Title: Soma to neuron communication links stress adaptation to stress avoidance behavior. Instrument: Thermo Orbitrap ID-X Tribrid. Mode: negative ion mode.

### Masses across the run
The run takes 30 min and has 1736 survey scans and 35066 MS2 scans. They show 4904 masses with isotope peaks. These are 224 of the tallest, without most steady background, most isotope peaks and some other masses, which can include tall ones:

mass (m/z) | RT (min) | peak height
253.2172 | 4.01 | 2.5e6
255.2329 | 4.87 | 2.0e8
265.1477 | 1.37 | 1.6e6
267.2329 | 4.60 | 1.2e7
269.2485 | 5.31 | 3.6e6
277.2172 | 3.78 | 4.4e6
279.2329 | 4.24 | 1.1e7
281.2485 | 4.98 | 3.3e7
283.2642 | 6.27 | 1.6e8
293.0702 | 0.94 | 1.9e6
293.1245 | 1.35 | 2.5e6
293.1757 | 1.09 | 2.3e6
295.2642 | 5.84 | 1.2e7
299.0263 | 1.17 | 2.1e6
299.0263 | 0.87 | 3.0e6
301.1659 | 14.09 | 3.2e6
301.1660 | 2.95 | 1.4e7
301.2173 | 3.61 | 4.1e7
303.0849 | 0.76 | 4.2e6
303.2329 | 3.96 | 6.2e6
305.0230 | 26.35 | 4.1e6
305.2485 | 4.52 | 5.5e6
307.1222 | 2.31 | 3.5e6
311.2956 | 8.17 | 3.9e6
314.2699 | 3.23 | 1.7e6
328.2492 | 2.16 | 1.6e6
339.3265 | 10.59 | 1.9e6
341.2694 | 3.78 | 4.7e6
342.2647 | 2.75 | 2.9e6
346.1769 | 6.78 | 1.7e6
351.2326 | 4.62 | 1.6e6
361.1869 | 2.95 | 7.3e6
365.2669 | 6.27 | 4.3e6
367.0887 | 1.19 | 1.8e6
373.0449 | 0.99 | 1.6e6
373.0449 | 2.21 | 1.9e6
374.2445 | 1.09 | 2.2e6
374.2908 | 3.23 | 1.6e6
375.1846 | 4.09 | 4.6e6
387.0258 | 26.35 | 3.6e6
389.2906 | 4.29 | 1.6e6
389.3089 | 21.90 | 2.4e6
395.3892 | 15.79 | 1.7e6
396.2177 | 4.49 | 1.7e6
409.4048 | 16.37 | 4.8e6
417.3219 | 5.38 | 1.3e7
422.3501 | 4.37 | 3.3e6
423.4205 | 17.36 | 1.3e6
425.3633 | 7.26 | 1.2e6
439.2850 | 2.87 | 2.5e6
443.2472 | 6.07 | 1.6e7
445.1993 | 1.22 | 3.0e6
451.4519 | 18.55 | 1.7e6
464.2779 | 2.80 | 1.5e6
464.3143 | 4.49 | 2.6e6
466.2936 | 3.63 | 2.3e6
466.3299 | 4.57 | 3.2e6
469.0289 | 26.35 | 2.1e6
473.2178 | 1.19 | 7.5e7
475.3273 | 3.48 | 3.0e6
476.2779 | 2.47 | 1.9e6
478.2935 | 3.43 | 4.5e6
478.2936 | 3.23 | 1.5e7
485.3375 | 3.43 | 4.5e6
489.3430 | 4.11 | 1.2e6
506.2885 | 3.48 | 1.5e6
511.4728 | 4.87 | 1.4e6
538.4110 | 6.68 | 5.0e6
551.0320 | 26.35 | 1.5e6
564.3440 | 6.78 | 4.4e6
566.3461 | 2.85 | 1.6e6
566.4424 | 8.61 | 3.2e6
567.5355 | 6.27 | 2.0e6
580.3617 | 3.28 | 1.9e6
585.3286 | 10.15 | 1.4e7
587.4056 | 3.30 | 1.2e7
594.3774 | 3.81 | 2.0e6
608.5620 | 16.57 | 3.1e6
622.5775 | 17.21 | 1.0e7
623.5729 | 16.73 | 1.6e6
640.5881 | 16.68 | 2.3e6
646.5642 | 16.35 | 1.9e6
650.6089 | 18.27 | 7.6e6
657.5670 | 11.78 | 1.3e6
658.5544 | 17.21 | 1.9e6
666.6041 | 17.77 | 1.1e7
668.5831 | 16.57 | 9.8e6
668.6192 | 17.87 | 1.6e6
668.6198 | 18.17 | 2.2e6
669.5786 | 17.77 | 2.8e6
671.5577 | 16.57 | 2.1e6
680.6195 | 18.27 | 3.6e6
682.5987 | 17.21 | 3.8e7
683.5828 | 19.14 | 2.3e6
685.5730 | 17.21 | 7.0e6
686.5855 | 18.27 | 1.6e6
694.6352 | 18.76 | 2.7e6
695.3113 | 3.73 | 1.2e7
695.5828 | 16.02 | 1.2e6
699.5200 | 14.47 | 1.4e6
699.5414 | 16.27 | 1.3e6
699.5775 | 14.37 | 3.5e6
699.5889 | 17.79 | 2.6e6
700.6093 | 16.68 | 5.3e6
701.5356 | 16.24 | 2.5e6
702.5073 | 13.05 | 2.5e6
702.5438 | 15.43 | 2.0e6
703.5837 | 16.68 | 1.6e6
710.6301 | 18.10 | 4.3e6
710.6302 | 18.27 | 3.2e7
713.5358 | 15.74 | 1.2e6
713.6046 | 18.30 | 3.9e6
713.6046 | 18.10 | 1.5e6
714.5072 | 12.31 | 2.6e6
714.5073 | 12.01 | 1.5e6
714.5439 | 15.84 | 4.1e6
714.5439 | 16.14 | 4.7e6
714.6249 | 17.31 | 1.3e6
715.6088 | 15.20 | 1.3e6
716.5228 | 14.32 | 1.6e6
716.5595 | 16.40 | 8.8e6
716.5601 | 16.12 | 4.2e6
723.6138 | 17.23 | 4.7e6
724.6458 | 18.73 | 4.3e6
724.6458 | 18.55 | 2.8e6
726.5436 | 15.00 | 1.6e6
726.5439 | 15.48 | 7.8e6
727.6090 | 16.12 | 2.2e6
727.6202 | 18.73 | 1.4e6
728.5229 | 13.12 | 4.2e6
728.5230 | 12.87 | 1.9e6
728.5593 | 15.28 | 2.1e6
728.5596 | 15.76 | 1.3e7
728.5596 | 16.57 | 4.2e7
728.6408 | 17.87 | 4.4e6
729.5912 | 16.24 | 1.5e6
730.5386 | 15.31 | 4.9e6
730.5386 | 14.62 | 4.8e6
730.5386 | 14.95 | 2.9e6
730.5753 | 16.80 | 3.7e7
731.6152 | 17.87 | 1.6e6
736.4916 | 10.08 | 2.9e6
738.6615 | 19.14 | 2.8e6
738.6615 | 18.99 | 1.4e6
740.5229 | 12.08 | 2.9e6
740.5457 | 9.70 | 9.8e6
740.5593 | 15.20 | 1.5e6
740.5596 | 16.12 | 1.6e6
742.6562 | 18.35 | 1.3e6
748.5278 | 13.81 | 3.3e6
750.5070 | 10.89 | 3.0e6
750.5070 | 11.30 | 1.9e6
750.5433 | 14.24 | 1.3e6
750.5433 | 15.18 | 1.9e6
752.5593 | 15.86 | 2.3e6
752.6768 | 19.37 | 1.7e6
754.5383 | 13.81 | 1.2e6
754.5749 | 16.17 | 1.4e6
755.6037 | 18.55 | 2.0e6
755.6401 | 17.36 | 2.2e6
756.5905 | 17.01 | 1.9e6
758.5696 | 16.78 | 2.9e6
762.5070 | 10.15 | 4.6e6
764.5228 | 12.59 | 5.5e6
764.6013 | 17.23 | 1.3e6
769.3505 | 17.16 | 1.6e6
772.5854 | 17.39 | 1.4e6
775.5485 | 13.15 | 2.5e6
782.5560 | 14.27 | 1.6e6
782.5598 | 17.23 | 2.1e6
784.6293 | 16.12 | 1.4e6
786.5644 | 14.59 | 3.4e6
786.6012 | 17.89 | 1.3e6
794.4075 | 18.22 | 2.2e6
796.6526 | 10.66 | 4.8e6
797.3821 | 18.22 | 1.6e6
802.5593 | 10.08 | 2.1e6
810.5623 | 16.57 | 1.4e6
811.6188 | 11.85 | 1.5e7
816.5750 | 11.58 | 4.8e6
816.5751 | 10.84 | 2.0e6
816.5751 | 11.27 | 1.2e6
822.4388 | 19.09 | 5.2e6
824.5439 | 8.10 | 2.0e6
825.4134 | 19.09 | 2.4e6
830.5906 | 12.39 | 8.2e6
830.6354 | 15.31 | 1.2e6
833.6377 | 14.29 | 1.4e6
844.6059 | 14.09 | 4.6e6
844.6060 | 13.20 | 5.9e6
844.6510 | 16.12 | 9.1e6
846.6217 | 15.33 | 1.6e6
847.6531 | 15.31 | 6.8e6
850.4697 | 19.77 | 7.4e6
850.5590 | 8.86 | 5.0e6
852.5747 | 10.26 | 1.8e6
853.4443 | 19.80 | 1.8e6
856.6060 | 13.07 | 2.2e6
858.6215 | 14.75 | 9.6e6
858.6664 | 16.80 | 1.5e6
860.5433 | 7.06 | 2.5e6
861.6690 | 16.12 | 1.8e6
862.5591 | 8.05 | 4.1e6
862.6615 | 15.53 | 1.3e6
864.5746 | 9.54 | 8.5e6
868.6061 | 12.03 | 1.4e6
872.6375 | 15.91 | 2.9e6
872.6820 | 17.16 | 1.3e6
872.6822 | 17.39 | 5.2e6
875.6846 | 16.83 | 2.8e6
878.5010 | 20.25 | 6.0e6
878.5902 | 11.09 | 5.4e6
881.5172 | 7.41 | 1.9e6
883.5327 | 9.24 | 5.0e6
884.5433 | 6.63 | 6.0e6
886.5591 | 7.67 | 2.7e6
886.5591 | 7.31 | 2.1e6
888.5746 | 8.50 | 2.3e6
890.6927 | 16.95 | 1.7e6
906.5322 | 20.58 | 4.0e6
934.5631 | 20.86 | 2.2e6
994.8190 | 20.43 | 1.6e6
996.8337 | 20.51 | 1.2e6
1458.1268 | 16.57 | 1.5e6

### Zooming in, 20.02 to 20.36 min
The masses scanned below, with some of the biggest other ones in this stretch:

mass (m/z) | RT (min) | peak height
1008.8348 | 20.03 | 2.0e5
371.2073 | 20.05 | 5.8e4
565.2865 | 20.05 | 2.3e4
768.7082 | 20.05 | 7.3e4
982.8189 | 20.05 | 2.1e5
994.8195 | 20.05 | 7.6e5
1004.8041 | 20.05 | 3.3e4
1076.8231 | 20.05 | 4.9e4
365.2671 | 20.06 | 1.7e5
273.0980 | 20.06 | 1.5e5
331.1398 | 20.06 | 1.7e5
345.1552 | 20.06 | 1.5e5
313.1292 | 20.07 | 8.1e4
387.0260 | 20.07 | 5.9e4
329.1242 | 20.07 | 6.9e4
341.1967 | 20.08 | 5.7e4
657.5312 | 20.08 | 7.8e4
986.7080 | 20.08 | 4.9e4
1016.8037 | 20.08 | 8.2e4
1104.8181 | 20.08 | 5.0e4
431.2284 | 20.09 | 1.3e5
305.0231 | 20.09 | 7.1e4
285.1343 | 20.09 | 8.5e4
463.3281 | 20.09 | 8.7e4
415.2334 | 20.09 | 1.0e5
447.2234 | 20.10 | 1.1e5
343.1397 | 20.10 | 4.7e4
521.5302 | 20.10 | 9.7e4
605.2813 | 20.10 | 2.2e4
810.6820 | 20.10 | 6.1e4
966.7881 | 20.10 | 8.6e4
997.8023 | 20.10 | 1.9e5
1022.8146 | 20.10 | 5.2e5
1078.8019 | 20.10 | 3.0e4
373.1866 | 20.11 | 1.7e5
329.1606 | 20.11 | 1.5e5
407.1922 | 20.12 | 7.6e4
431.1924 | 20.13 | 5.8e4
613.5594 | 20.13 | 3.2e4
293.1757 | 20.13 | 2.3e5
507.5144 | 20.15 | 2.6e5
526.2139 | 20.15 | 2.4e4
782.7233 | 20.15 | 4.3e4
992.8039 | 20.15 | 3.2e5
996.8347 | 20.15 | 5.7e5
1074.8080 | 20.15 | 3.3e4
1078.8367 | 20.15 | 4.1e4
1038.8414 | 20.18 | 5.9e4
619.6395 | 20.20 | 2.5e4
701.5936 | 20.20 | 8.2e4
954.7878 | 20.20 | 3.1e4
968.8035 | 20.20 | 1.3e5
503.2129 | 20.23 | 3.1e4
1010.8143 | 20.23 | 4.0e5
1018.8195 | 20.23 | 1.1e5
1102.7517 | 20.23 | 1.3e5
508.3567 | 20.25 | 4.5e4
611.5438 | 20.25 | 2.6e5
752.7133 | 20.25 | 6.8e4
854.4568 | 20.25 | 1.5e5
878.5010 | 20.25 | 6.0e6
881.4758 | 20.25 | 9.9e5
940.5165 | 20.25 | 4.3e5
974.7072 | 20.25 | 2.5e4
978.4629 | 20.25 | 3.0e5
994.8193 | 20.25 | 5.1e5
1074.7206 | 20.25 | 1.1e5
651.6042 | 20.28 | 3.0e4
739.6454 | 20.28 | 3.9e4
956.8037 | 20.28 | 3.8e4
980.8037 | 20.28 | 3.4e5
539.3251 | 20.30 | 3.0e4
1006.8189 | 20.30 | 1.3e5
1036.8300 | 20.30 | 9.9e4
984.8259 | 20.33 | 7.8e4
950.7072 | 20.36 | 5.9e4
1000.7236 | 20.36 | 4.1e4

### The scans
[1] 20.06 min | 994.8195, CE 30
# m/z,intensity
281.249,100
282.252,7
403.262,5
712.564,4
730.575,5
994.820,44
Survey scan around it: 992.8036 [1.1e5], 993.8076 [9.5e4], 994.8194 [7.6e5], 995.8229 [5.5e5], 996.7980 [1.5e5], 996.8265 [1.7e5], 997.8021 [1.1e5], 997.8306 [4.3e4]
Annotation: Assigned ions: 730.575 C41H81NO7P-, 403.262 C21H40O5P-, 281.249 C18H33O2-. Ion C59H113NO8P-, likely [M-H]- of C59H114NO8P; structure open. Estimated probability 0.98.
Structure candidates for C59H114NO8P [M-H]-, most likely first: CCCCCCCCC=CCCCCCCCC(=O)OC(COC=CCCCCCCCCCCCCCCCC)COP(=O)(O)OCCNC(=O)CCCCCCCCCCCCCCCCC (0.27); something else (0.73)

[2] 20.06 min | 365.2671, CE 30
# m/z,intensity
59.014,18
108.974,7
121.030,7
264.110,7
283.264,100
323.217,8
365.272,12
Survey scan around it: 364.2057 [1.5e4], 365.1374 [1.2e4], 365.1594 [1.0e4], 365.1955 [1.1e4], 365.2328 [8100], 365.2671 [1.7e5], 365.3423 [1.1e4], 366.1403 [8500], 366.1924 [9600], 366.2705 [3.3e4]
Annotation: Ion formula probably C20H38NaO4-. This ion alone may not settle the call. Estimated probability 0.80.

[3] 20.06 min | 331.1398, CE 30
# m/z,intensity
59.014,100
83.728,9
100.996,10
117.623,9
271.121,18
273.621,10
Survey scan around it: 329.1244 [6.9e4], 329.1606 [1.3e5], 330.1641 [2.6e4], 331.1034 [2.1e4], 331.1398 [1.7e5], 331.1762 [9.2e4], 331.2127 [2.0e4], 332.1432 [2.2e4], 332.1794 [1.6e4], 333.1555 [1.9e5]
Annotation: Ion formula probably C15H23O8-. Estimated probability 0.88.

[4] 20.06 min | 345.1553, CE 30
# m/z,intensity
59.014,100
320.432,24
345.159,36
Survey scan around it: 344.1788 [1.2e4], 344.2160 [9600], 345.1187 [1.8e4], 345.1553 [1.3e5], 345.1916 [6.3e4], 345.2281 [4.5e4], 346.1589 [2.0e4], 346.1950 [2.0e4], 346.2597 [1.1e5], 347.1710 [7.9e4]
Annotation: The ion is C16H25O8-. A better scan would help confirm this. Estimated probability 0.95.

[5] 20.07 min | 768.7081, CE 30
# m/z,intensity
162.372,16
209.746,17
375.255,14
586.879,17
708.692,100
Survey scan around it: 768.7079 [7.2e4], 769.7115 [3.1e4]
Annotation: Ion formula probably C47H94NO6-.

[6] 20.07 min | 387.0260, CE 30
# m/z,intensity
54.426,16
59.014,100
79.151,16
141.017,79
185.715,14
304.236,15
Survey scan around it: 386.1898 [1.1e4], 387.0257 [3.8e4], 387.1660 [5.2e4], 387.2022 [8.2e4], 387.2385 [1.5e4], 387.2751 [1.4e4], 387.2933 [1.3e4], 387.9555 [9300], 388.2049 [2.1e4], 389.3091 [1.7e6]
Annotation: Probably not a sample metabolite as such: salt cluster ion, C10H15O10Na4-. A better scan would help confirm this. Estimated probability 0.81. The spectrum may be mixed.

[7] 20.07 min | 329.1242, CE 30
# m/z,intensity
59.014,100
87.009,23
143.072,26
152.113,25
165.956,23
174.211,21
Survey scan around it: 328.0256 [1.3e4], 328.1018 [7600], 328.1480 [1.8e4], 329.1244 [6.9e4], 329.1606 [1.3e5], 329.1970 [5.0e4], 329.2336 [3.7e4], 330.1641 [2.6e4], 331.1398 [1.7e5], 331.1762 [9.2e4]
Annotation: Ion formula probably C15H21O8-. A better scan would help confirm this. Estimated probability 0.89. The spectrum may be mixed.

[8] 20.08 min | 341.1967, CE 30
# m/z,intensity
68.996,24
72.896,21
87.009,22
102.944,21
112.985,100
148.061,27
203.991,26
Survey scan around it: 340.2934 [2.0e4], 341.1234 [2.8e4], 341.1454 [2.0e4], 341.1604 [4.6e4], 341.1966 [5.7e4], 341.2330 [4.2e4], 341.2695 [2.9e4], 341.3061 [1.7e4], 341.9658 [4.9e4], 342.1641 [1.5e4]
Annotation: Ion formula probably C18H29O6-. A better scan would help confirm this. Some main peaks are unassigned, so the spectrum may be mixed. The spectrum may be mixed.

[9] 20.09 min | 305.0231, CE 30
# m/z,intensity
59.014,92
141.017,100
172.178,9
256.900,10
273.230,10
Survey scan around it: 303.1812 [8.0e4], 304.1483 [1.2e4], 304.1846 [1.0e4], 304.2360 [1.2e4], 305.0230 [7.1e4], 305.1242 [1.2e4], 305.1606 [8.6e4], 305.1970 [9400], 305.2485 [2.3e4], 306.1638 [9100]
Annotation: Probably not a sample metabolite as such: salt cluster ion, C8H12O8Na3-. Estimated probability 0.96. The spectrum may be mixed.

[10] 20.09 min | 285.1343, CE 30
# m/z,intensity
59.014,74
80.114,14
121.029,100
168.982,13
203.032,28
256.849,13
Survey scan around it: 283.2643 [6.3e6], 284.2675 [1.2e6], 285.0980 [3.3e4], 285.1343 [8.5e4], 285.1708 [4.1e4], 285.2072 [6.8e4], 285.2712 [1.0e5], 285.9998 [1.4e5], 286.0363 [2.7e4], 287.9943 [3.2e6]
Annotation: Fragment formulas: 121.029 C7H5O2-, 59.014 C2H3O2-. Ion formula probably C14H21O6-. Estimated probability 0.55. The spectrum may be mixed.

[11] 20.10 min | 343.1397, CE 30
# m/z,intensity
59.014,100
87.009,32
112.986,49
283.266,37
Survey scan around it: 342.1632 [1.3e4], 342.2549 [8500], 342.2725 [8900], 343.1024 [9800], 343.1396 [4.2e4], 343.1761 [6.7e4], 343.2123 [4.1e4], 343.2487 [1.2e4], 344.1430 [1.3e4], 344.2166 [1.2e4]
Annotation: Assigned ions: 87.009 C3H3O3-, 59.014 C2H3O2-. Ion formula probably C16H23O8-. Estimated probability 0.64. The spectrum may be mixed.

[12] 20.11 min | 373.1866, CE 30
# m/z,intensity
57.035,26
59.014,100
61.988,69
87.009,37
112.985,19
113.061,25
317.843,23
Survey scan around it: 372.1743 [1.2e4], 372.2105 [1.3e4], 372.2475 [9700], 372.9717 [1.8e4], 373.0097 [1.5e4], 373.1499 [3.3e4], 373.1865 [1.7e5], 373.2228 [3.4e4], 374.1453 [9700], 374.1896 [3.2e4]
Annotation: The ion is C18H29O8-. A better scan would help confirm this. Estimated probability 0.91.

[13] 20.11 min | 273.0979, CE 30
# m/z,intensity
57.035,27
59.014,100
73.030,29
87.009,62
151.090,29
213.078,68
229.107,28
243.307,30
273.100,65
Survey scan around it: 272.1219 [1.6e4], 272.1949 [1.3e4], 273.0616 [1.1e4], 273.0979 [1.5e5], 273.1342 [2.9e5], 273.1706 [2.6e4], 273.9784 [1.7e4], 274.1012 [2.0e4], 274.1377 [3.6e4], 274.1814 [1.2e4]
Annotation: Fragment formulas: 229.107 C11H17O5-, 87.009 C3H3O3-, 73.030 C3H5O2-, 59.014 C2H3O2-, 57.035 C3H5O-. The ion is C12H17O7-. Estimated probability 0.99.

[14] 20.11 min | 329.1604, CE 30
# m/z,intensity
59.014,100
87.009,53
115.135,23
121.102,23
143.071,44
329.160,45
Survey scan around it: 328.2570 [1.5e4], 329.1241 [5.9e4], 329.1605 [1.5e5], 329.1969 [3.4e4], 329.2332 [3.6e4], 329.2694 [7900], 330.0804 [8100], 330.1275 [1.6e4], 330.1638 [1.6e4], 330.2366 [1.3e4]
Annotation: Peaks explained: 143.071 C7H11O3-, 87.009 C3H3O3-, 59.014 C2H3O2-. Ion formula probably C16H25O7-. Estimated probability 0.85.

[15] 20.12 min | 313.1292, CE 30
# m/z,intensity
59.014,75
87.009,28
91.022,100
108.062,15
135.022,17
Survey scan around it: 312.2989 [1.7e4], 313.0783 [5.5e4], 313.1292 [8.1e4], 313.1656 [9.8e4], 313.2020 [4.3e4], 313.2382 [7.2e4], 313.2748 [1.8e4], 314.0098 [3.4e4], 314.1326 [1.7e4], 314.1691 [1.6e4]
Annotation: The ion is C15H21O7-. This ion alone may not settle the call. The spectrum may be mixed.

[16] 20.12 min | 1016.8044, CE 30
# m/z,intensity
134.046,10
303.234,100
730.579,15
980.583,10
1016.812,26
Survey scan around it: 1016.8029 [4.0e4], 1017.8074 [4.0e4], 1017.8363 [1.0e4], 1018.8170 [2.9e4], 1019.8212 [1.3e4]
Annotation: Appears at about the same time as scan 1, and the two masses fit one molecule, C59H114NO8P, as [M-H]- there and [M+Na-2H]- here. Without that clue: Fragments: 303.234 C20H31O2-, 134.046 C4H8NO4-. Ion C61H111NO8P-, likely [M-H]- of C61H112NO8P; structure open. Estimated probability 0.72.
Structure candidates for C61H112NO8P [M-H]-, most likely first: CCC=CCC=CCC=CCC=CCCCCCCC(=O)OC(COC=CCCCCCCCCCCCCCCCCCCCC)COP(=O)(O)OCCNC(=O)CCCCCCCCCCCCC (0.06); CCC=CCC=CCC=CCC=CCCCCCCC(=O)OC(COC=CCCCCCCCCCCCCCCCCCCCCCC)COP(=O)(O)OCCNC(=O)CCCCCCCCCCC (0.05); CCC=CCC=CCC=CCC=CCCCCCCC(=O)OC(COC=CCCCCCCCCCCCCCCCCCCCCCCCCCCCC)COP(=O)(O)OCCNC(=O)CCCCC (0.05); CCC=CCC=CCC=CCC=CCCCCCCC(=O)OC(COC=CCCCCCCCCCCCCCCCCCCCCCCCC)COP(=O)(O)OCCNC(=O)CCCCCCCCC (0.05); CCC=CCC=CCC=CCC=CCCCCCCC(=O)OC(COC=CCCCCCCCCCCCCCCCCCC)COP(=O)(O)OCCNC(=O)CCCCCCCCCCCCCCC (0.05); something else (0.74)

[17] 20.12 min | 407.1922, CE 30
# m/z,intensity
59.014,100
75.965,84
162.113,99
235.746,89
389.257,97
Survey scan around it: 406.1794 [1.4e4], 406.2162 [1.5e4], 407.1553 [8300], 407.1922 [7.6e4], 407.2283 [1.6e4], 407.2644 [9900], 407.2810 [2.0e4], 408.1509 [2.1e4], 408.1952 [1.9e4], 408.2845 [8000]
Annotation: Ion formula probably C18H31O10-. A better scan would help confirm this. Some main peaks are unassigned, so the spectrum may be mixed.

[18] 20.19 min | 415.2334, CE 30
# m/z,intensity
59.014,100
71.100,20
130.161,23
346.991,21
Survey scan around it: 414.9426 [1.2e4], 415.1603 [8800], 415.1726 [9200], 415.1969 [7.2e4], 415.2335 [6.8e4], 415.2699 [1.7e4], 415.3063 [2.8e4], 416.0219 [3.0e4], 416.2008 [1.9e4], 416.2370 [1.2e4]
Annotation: Ion formula probably C21H35O8-. Estimated probability 0.89. The spectrum may be mixed.

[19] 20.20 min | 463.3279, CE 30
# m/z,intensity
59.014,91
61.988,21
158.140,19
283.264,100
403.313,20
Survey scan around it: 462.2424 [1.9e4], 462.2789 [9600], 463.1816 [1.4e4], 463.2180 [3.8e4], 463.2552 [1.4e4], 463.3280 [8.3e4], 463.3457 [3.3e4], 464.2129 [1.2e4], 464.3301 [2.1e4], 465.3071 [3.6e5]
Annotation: Ion formula probably C24H47O8-. This ion alone may not settle the call. Estimated probability 0.89. The spectrum may be mixed.

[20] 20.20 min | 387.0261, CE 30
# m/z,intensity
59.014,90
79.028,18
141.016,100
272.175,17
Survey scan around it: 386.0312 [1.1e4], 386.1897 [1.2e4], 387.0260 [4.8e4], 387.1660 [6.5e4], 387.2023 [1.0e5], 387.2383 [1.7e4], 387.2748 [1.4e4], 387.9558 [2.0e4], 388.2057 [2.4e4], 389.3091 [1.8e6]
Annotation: Probably not a sample metabolite as such: salt cluster ion, C10H15O10Na4-. A better scan would help confirm this. Estimated probability 0.81. The spectrum may be mixed.

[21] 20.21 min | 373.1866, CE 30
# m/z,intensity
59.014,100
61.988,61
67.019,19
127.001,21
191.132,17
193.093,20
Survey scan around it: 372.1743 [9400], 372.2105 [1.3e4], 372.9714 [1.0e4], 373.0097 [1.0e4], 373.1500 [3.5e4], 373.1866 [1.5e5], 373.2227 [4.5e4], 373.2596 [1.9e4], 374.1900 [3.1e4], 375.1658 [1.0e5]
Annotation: Fragment formulas: 67.019 C4H3O-, 59.014 C2H3O2-. Ion formula probably C18H29O8-. Some main peaks are unassigned, so the spectrum may be mixed.

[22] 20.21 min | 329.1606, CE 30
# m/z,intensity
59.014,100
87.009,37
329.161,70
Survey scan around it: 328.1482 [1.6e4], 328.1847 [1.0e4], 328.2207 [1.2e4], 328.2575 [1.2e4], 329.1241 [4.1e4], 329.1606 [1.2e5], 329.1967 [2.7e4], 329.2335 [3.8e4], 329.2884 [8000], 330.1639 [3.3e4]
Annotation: Assigned ions: 87.009 C3H3O3-, 59.014 C2H3O2-. Ion formula probably C16H25O7-. Estimated probability 0.68.

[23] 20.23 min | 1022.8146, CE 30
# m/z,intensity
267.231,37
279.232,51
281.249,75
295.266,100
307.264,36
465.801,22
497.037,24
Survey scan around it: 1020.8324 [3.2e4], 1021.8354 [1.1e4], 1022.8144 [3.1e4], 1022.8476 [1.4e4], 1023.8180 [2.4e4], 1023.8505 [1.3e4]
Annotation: Peaks explained: 307.264 C20H35O2-, 281.249 C18H33O2-, 279.232 C18H31O2-. Ion formula probably C60H113NO9P-.

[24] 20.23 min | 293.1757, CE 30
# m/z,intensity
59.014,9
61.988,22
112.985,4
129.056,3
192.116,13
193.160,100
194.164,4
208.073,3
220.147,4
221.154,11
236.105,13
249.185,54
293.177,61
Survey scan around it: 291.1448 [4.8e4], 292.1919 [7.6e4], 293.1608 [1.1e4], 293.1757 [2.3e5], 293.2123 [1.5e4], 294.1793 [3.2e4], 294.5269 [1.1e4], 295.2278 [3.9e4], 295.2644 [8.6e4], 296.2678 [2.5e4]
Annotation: Fragments: 221.154 C14H21O2-, 193.160 C13H21O-, 59.014 C2H3O2-. The ion is C17H25O4-. Estimated probability 0.99.

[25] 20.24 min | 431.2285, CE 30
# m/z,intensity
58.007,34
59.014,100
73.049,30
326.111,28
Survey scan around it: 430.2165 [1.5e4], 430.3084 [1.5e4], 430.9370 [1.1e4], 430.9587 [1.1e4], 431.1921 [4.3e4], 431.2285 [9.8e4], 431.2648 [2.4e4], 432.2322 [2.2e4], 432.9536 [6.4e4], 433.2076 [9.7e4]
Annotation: The ion is C21H35O9-. A better scan would help confirm this. Estimated probability 0.96.

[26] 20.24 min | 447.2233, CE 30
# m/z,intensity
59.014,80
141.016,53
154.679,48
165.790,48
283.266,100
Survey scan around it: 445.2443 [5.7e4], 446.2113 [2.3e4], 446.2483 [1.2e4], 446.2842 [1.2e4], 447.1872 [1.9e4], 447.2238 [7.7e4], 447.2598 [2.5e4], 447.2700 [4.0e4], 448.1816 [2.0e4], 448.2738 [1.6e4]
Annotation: Ion formula probably C21H35O10-. A better scan would help confirm this. The spectrum may be mixed.

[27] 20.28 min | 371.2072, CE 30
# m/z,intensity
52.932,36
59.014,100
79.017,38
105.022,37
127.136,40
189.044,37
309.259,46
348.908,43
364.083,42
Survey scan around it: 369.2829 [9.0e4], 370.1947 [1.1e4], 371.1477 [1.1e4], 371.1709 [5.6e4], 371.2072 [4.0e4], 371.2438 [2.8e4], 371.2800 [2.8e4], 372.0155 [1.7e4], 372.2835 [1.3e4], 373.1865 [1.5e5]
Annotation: Ion formula probably C19H31O7-. Some main peaks are unassigned, so the spectrum may be mixed. The spectrum may be mixed.

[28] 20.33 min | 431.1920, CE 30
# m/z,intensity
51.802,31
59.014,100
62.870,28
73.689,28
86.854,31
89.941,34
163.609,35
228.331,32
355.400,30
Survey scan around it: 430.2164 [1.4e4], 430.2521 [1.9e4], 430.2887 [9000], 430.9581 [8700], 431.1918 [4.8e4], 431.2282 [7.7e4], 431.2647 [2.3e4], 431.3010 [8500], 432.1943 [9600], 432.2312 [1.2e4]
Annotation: Ion formula probably C20H31O10-. Some main peaks are unassigned, so the spectrum may be mixed. The spectrum may be mixed.

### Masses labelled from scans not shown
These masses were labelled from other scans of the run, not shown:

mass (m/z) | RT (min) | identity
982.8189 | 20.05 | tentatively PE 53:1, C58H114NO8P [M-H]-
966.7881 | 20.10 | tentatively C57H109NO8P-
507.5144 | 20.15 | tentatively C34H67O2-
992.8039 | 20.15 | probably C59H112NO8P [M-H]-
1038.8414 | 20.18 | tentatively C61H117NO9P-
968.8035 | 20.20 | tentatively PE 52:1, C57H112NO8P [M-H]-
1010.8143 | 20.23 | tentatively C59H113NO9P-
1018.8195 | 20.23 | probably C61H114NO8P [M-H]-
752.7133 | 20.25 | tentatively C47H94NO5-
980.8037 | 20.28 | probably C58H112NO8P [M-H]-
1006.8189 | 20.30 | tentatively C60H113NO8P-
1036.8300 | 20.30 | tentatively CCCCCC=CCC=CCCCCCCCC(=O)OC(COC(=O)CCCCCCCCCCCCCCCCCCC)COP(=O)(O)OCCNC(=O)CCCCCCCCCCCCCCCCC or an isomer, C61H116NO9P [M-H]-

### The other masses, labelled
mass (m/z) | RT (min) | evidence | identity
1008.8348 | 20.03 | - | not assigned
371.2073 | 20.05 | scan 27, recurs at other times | tentatively C19H31O7- (the spectrum may be mixed) (perhaps background, or a peak's tail)
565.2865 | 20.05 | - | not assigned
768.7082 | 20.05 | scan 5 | tentatively C47H94NO6-
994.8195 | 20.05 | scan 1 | probably C59H114NO8P [M-H]-
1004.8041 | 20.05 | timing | probably [M+Na-2H]- of the molecule that gives 982.8189 (tentatively PE 53:1)
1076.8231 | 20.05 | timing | probably [M-H+CH3COONa]- of the molecule that gives 994.8195 (C59H114NO8P)
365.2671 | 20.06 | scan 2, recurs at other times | tentatively C20H38NaO4- (perhaps background, or a peak's tail)
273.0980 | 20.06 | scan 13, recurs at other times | C12H17O7- (perhaps background, or a peak's tail)
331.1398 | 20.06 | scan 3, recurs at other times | tentatively C15H23O8- (perhaps background, or a peak's tail)
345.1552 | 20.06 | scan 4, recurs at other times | probably C16H25O8- (perhaps background, or a peak's tail)
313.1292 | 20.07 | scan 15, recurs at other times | probably C15H21O7- (the spectrum may be mixed) (perhaps background, or a peak's tail)
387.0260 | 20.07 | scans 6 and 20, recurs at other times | probably a salt cluster ion (perhaps background, or a peak's tail)
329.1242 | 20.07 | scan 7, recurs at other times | tentatively C15H21O8- (the spectrum may be mixed) (perhaps background, or a peak's tail)
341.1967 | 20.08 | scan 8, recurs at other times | tentatively C18H29O6- (the spectrum may be mixed) (perhaps background, or a peak's tail)
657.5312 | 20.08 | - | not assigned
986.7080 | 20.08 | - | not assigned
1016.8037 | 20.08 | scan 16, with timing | probably C61H112NO8P [M-H]-, though it may just be [M+Na-2H]- of the molecule that gives 994.8195 (C59H114NO8P)
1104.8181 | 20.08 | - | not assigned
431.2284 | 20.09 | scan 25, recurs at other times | probably C21H35O9- (perhaps background, or a peak's tail)
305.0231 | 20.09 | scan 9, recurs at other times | probably a salt cluster ion (perhaps background, or a peak's tail)
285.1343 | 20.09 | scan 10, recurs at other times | tentatively C14H21O6- (the spectrum may be mixed) (perhaps background, or a peak's tail)
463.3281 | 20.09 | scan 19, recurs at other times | tentatively C24H47O8- (the spectrum may be mixed) (perhaps background, or a peak's tail)
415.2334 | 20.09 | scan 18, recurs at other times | tentatively C21H35O8- (the spectrum may be mixed) (perhaps background, or a peak's tail)
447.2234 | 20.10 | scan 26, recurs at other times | tentatively C21H35O10- (the spectrum may be mixed) (perhaps background, or a peak's tail)
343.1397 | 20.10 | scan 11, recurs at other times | tentatively C16H23O8- (the spectrum may be mixed) (perhaps background, or a peak's tail)
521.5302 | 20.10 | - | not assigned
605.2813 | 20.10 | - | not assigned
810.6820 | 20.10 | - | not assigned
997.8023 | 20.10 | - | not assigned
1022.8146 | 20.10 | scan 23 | tentatively C60H113NO9P-
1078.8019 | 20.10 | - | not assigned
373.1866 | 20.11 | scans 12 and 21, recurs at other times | probably C18H29O8- (perhaps background, or a peak's tail)
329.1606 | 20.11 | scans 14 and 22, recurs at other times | tentatively C16H25O7- (perhaps background, or a peak's tail)
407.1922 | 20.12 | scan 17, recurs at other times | tentatively C18H31O10- (the spectrum may be mixed) (perhaps background, or a peak's tail)
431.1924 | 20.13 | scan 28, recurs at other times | tentatively C20H31O10- (the spectrum may be mixed) (perhaps background, or a peak's tail)
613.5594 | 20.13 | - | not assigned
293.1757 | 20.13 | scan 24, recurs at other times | C17H25O4- (perhaps background, or a peak's tail)
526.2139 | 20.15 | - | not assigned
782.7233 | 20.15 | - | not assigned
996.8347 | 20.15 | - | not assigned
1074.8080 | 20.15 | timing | probably [M-H+CH3COONa]- of the molecule that gives 992.8039 (C59H112NO8P)
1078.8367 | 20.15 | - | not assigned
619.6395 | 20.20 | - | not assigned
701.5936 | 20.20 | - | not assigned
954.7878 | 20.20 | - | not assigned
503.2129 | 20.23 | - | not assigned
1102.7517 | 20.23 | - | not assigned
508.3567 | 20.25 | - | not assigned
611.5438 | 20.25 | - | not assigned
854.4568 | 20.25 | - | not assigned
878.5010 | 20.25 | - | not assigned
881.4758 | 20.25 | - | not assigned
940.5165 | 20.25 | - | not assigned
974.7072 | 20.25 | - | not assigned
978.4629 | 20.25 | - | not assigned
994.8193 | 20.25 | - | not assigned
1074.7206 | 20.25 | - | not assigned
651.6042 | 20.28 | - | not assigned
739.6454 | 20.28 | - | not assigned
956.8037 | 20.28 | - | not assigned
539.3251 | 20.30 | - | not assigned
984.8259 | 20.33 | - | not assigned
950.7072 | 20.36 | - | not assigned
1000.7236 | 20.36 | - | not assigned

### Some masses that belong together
- At 20.05 min, 2 masses probably come from one molecule, tentatively PE 53:1 (C58H114NO8P): 982.8189 [M-H]- and 1004.8041 [M+Na-2H]-.
- At 20.05 min, 2 masses probably come from one molecule, C59H114NO8P: 994.8195 [M-H]- and 1076.8231 [M-H+CH3COONa]-.
- At 20.15 min, 2 masses probably come from one molecule, C59H112NO8P: 992.8039 [M-H]- and 1074.8080 [M-H+CH3COONa]-.